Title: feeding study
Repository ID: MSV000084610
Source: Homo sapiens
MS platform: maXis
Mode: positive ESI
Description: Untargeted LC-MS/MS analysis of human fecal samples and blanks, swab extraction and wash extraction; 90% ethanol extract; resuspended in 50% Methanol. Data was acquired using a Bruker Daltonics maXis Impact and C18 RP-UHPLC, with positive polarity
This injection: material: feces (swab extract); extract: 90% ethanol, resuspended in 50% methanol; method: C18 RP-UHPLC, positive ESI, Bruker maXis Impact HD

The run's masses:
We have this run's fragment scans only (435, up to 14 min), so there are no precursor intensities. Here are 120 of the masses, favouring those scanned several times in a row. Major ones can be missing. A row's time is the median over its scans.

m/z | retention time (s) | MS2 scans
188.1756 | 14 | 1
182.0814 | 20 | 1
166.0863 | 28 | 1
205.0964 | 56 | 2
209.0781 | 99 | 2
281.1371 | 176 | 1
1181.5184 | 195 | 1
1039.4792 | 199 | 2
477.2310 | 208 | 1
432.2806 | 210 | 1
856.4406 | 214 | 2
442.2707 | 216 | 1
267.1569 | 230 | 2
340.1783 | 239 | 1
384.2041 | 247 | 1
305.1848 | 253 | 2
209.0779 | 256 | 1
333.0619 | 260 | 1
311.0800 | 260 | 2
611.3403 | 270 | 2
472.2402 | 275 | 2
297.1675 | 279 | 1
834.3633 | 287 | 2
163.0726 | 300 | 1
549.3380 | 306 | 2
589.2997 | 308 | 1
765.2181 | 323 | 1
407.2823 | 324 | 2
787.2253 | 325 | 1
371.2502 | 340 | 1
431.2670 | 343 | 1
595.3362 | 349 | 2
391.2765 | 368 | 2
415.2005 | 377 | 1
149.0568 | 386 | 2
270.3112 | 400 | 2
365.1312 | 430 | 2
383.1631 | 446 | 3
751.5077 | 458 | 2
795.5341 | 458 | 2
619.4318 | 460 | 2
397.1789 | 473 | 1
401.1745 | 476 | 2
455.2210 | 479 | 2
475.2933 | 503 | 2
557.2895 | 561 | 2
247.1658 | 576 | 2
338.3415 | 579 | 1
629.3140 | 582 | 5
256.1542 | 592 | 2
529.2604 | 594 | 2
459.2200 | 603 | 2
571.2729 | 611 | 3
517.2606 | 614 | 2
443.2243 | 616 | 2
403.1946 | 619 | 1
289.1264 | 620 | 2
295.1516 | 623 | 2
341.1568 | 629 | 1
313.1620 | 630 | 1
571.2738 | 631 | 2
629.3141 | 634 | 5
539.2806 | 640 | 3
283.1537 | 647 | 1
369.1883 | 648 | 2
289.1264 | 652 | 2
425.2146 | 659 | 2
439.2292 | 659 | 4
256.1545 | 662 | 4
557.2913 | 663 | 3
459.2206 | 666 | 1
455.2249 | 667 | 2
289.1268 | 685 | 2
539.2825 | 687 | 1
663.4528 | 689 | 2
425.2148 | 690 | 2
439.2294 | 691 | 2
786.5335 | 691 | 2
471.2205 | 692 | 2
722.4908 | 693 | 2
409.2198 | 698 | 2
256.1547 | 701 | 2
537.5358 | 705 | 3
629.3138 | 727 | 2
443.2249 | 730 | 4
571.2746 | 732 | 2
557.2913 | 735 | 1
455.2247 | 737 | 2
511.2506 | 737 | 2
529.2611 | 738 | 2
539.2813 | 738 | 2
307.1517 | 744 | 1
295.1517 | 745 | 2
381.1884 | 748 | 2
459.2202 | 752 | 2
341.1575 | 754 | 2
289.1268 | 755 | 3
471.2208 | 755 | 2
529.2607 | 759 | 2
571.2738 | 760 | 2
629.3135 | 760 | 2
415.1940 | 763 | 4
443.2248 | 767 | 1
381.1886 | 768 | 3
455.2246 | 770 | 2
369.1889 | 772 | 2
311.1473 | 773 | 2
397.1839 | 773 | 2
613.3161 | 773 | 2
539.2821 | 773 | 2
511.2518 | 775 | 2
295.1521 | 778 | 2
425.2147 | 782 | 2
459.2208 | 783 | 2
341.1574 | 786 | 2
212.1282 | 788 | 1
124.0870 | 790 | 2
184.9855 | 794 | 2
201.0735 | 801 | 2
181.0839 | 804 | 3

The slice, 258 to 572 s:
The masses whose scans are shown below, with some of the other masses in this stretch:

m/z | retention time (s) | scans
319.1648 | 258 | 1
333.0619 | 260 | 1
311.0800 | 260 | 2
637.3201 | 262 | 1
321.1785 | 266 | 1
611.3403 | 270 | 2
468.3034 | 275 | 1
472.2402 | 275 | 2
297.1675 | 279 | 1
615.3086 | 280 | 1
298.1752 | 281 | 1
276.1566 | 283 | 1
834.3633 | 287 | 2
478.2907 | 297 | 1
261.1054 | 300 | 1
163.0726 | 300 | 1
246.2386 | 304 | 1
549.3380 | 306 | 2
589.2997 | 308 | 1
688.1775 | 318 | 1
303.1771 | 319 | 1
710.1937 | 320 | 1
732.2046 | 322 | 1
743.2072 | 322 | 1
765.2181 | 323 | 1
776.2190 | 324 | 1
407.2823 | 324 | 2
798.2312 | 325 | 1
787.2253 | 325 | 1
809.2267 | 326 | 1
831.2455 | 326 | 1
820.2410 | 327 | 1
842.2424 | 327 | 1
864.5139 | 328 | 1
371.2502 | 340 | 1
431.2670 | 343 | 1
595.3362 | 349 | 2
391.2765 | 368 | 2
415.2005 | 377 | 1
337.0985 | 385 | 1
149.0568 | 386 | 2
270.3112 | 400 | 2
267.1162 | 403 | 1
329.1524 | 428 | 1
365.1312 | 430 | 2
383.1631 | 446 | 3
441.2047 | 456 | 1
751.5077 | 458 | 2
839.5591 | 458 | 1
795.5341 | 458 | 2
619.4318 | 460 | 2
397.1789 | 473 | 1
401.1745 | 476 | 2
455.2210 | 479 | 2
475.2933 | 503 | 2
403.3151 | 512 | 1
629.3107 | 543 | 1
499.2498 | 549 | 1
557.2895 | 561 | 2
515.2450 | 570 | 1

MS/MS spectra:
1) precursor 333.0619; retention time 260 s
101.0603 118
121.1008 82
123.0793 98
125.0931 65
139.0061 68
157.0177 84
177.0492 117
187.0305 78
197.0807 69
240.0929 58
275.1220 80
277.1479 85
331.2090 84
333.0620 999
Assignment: Likely Sulfadimethoxine, COc1cc(NS(=O)(=O)c2ccc(N)cc2)nc(OC)n1 or a close isomer (C12H14N4O4S, [M+Na]+). This ion alone may not settle the call.
Peak assignments: m/z 101.0603 C5H9O2+; m/z 121.1008 C9H13+; m/z 157.0177 C4H5N4OS+; m/z 177.0492 C9H9N2S+; m/z 333.0620 C12H14N4NaO4S+ precursor

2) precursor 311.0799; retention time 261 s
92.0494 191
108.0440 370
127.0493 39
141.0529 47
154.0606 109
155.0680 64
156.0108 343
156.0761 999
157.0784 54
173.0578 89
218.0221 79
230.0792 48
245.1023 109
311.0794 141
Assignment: Comes out with scan 1, and together they fit one molecule, C12H14N4O4S, as [M+Na]+ there and [M+H]+ here. Likely Sulfadimethoxine, COc1cc(NS(=O)(=O)c2ccc(N)cc2)nc(OC)n1 (C12H14N4O4S, [M+H]+). Class: Benzene and substituted derivatives.
Peak assignments: m/z 92.0494 C6H6N+; m/z 108.0440 C6H6NO+; m/z 154.0606 C6H8N3O2+; m/z 156.0108 C6H6NO2S+; m/z 156.0761 C6H10N3O2+; m/z 218.0221 C6H8N3O4S+ loss of C6H7N; m/z 245.1023 C12H13N4O2+ loss of H2O2S; m/z 311.0794 C12H15N4O4S+ precursor
Possible structures for C12H14N4O4S [M+H]+ (probability): 79% Sulfadimethoxine, COc1cc(NS(=O)(=O)c2ccc(N)cc2)nc(OC)n1; 9% sulphamoprine, COc1cc(OC)nc(NS(=O)(=O)c2ccc(N)cc2)n1; 5% Sulfadoxine, COc1ncnc(NS(=O)(=O)c2ccc(N)cc2)c1OC; 7% not listed

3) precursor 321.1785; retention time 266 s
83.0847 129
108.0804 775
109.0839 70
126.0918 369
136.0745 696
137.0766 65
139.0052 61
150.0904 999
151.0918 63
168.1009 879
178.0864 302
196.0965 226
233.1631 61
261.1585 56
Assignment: C17H25N2O4+; most likely C17H24N2O4 as [M+H]+. No structure assigned.
Peak assignments: m/z 83.0847 C6H11+; m/z 108.0804 C7H10N+; m/z 126.0918 C7H12NO+; m/z 136.0745 C8H10NO+; m/z 150.0904 C9H12NO+; m/z 168.1009 C9H14NO2+; m/z 178.0864 C10H12NO2+; m/z 196.0965 C10H14NO3+; m/z 233.1631 C14H21N2O+ loss of C3H4O3; m/z 261.1585 C15H21N2O2+ loss of C2H4O2

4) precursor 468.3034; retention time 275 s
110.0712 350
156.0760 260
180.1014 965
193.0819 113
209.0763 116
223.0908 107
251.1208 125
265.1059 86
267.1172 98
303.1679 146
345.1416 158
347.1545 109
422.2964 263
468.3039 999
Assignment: C24H42N3O6+; most likely C24H41N3O6 as [M+H]+. No structure assigned. A better scan would help confirm this.
Peak assignments: m/z 110.0712 C5H8N3+; m/z 156.0760 C6H10N3O2+; m/z 180.1014 C10H14NO2+; m/z 223.0908 C7H15N2O6+; m/z 265.1059 C14H17O5+; m/z 468.3039 C24H42N3O6+ precursor

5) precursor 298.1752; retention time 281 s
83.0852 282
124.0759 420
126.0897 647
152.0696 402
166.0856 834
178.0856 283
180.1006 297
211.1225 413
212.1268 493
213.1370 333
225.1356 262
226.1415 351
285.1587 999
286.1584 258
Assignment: By mass alone: 83.0852 C6H11+.

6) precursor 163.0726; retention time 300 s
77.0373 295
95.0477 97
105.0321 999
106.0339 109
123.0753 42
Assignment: Not annotated.

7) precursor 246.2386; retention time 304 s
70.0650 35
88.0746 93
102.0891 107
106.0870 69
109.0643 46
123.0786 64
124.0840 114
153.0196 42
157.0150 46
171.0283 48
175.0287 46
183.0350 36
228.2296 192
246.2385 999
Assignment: Neutral losses: H2O to 228.2296.

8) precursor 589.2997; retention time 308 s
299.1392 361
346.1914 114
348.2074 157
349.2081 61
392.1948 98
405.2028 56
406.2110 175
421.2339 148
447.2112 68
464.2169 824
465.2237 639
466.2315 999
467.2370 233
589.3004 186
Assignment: C33H41N4O6+; most likely C33H40N4O6 as [M+H]+. No structure assigned.
Peak assignments: m/z 299.1392 C17H19N2O3+; m/z 346.1914 C22H24N3O+; m/z 348.2074 C22H26N3O+; m/z 392.1948 C23H26N3O3+; m/z 406.2110 C24H28N3O3+; m/z 447.2112 C30H27N2O2+; m/z 464.2169 C26H30N3O5+; m/z 465.2237 C28H33O6+; m/z 466.2315 C26H32N3O5+; m/z 589.3004 C33H41N4O6+ precursor
Possible structures for C33H40N4O6 [M+H]+ (probability): 13% CC=C1C(=CC2=NC(=Cc3[nH]c(CC4NC(=O)C(CC)=C4C)c(C)c3CCC(=O)O)C(CCC(=O)O)=C2C)NC(=O)C1C (in silico); 87% not listed

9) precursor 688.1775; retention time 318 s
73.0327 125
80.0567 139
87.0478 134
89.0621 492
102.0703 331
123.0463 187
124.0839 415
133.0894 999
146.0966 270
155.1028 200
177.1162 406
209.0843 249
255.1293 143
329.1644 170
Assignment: No confident match or formula.

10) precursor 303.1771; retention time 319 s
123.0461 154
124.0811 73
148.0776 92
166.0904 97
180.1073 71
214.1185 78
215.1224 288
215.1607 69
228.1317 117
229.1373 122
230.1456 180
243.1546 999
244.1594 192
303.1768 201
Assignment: Best ion formula, uncertain: C11H23N6O4+. The call may need more than this one scan.
Peak assignments: m/z 214.1185 C9H16N3O3+ loss of C2H7N3O; m/z 215.1607 C8H19N6O+ loss of C3H4O3; m/z 243.1546 C9H19N6O2+ loss of C2H4O2; m/z 303.1768 C11H23N6O4+ precursor

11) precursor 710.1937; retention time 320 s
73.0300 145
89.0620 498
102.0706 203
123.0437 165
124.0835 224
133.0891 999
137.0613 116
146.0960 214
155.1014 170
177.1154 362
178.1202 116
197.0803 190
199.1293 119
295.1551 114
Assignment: By mass alone: 73.0300 C3H5O2+.

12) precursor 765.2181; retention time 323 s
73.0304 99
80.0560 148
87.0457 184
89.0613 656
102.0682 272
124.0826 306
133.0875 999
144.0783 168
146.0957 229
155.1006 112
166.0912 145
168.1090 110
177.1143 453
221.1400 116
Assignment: By mass alone: 89.0613 C4H9O2+, 87.0457 C4H7O2+. Possible markers: 89.0613 (polyethylene glycol unit).

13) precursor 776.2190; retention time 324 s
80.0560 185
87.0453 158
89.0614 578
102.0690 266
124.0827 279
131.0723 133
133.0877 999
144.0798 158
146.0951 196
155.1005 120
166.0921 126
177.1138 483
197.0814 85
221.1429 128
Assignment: By mass alone: 89.0614 C4H9O2+, 87.0453 C4H7O2+. Possible markers: 89.0614 (polyethylene glycol unit).

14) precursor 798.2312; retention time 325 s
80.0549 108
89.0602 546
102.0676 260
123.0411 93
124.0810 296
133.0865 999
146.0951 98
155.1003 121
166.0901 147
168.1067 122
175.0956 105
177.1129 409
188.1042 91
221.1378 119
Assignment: By mass alone: 89.0602 C4H9O2+. Possible markers: 89.0602 (polyethylene glycol unit).

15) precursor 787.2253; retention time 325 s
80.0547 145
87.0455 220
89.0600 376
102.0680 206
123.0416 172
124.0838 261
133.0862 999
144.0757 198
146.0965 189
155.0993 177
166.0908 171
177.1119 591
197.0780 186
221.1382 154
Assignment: By mass alone: 89.0600 C4H9O2+, 87.0455 C4H7O2+. Possible markers: 89.0600 (polyethylene glycol unit).

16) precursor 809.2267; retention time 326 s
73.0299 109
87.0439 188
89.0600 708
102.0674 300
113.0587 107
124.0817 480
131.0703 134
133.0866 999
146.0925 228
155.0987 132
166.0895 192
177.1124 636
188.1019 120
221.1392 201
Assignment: By mass alone: 89.0600 C4H9O2+, 87.0439 C4H7O2+, 73.0299 C3H5O2+. Possible markers: 89.0600 (polyethylene glycol unit).

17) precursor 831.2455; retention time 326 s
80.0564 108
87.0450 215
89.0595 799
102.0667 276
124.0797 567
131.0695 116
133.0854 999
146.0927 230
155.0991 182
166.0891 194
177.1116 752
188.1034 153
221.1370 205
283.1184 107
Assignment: By mass alone: 89.0595 C4H9O2+, 87.0450 C4H7O2+. Possible markers: 89.0595 (polyethylene glycol unit).

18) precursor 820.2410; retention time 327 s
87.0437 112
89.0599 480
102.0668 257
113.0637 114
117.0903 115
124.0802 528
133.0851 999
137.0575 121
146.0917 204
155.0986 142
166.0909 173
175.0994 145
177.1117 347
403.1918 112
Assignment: By mass alone: 89.0599 C4H9O2+, 87.0437 C4H7O2+. Possible markers: 89.0599 (polyethylene glycol unit).

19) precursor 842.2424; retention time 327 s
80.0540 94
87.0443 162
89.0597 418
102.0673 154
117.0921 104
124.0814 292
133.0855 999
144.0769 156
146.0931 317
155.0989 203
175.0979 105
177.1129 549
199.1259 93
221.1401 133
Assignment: By mass alone: 89.0597 C4H9O2+, 87.0443 C4H7O2+. Possible markers: 89.0597 (polyethylene glycol unit).

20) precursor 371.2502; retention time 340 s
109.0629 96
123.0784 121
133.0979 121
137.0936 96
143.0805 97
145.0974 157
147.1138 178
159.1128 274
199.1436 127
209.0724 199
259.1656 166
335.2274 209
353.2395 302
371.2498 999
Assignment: Neutral losses: H2O to 353.2395, 2 H2O to 335.2274.

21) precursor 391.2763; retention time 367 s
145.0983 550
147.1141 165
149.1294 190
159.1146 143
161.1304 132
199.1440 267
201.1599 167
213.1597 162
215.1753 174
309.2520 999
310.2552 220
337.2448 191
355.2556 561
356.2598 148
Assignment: Neutral losses: 2 H2O to 355.2556, 3 H2O to 337.2448.

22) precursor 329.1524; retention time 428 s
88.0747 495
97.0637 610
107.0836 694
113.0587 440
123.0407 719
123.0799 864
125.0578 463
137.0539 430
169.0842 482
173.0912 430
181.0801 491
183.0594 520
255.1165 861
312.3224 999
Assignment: By mass alone: 88.0747 C4H10NO+.

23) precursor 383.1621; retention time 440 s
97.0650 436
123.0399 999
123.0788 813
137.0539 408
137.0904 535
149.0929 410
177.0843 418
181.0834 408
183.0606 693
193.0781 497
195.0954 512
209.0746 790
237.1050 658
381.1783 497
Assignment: Not annotated.

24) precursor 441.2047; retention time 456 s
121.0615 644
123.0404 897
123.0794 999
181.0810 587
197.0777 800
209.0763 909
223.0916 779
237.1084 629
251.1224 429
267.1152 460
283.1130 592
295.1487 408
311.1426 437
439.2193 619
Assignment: Unassigned.

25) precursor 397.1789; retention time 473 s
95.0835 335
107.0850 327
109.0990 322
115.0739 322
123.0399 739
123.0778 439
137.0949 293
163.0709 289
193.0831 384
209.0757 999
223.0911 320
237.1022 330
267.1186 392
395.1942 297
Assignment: No annotation.

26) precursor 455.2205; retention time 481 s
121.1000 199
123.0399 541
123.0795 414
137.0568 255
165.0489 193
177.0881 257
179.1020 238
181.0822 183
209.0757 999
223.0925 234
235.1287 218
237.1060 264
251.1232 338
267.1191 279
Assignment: C21H36NaO9+; most likely C21H36O9 as [M+Na]+. No structure assigned. A better scan would help confirm this.
Peak assignments: m/z 177.0881 C9H14NaO2+; m/z 223.0925 C10H16NaO4+; m/z 251.1232 C12H20NaO4+

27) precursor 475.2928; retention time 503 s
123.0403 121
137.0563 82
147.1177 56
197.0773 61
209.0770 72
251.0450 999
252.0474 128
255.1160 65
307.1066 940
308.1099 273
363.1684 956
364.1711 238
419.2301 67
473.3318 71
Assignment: [M+H]+ of C28H43O4P; best candidate, uncertain: bis(2,4-ditert-butylphenyl) hydrogen phosphate, CC(C)(C)c1ccc(OP(=O)(O)Oc2ccc(C(C)(C)C)cc2C(C)(C)C)c(C(C)(C)C)c1. Class: Organic phosphoric acids and derivatives.
Peak assignments: m/z 147.1177 C11H15+; m/z 251.0450 C12H12O4P+; m/z 307.1066 C16H20O4P+; m/z 363.1684 C20H28O4P+; m/z 419.2301 C24H36O4P+ loss of C4H8
Possible structures for C28H43O4P [M+H]+ (probability): 54% bis(2,4-ditert-butylphenyl) hydrogen phosphate, CC(C)(C)c1ccc(OP(=O)(O)Oc2ccc(C(C)(C)C)cc2C(C)(C)C)c(C(C)(C)C)c1; 46% not listed

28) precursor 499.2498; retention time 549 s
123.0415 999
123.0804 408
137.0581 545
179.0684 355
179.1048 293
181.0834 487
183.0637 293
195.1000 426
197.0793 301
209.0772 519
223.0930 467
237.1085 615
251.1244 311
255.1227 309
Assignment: Tentative formulas, best first: C23H40NaO10+, score 0.11.

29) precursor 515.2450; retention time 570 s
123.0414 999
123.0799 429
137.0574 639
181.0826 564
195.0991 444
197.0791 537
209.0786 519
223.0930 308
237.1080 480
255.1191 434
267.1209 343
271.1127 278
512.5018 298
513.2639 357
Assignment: Best ion formula, uncertain: C21H35N6O9+. The call may need more than this one scan.

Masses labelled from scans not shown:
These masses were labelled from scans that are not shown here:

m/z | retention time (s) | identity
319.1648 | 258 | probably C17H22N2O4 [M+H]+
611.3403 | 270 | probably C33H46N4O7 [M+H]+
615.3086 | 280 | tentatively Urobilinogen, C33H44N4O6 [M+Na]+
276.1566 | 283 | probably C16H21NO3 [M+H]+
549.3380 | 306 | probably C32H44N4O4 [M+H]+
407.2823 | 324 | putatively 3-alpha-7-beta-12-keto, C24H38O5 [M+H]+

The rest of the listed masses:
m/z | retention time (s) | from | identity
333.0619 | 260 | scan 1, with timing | probably [M+Na]+ of the molecule that gives 311.0800 (likely Sulfadimethoxine), often an added standard
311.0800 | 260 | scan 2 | likely Sulfadimethoxine, C12H14N4O4S [M+H]+, often an added standard
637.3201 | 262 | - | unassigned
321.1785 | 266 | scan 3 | probably C17H24N2O4 [M+H]+
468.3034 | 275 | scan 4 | probably C24H41N3O6 [M+H]+
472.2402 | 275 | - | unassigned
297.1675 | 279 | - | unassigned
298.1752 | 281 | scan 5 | unassigned
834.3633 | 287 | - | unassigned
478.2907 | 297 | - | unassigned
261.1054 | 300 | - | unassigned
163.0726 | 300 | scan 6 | unassigned
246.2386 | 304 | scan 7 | unassigned
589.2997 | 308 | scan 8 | probably C33H40N4O6 [M+H]+
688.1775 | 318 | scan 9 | unassigned
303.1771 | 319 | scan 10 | tentatively C11H23N6O4+
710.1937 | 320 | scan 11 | unassigned
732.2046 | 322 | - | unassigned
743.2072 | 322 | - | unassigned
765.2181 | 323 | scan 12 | unassigned
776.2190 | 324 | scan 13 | unassigned
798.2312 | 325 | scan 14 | unassigned
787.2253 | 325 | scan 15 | unassigned
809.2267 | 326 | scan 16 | unassigned
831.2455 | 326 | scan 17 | unassigned
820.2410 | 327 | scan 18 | unassigned
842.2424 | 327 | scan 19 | unassigned
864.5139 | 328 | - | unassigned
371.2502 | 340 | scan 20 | unassigned
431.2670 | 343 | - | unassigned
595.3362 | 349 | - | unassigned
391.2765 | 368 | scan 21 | unassigned
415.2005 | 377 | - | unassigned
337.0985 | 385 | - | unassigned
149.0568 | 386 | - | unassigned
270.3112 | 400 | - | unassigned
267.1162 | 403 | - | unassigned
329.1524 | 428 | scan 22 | unassigned
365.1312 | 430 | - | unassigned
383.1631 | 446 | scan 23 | unassigned
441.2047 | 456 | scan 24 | unassigned
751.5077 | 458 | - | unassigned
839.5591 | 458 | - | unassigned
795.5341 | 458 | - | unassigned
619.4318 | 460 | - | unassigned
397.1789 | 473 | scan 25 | unassigned
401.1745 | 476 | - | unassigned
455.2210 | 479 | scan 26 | probably C21H36O9 [M+Na]+
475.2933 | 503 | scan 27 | tentatively bis(2,4-ditert-butylphenyl) hydrogen phosphate, C28H43O4P [M+H]+, usually a lab contaminant
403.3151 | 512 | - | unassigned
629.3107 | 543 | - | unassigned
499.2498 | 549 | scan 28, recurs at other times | unassigned (perhaps background, or a peak's tail)
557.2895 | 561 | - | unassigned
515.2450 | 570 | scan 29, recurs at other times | tentatively C21H35N6O9+ (perhaps background, or a peak's tail)

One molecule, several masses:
- At 260 s, 2 masses probably come from one molecule, likely Sulfadimethoxine (C12H14N4O4S), often an added standard: 311.0800 [M+H]+ and 333.0619 [M+Na]+.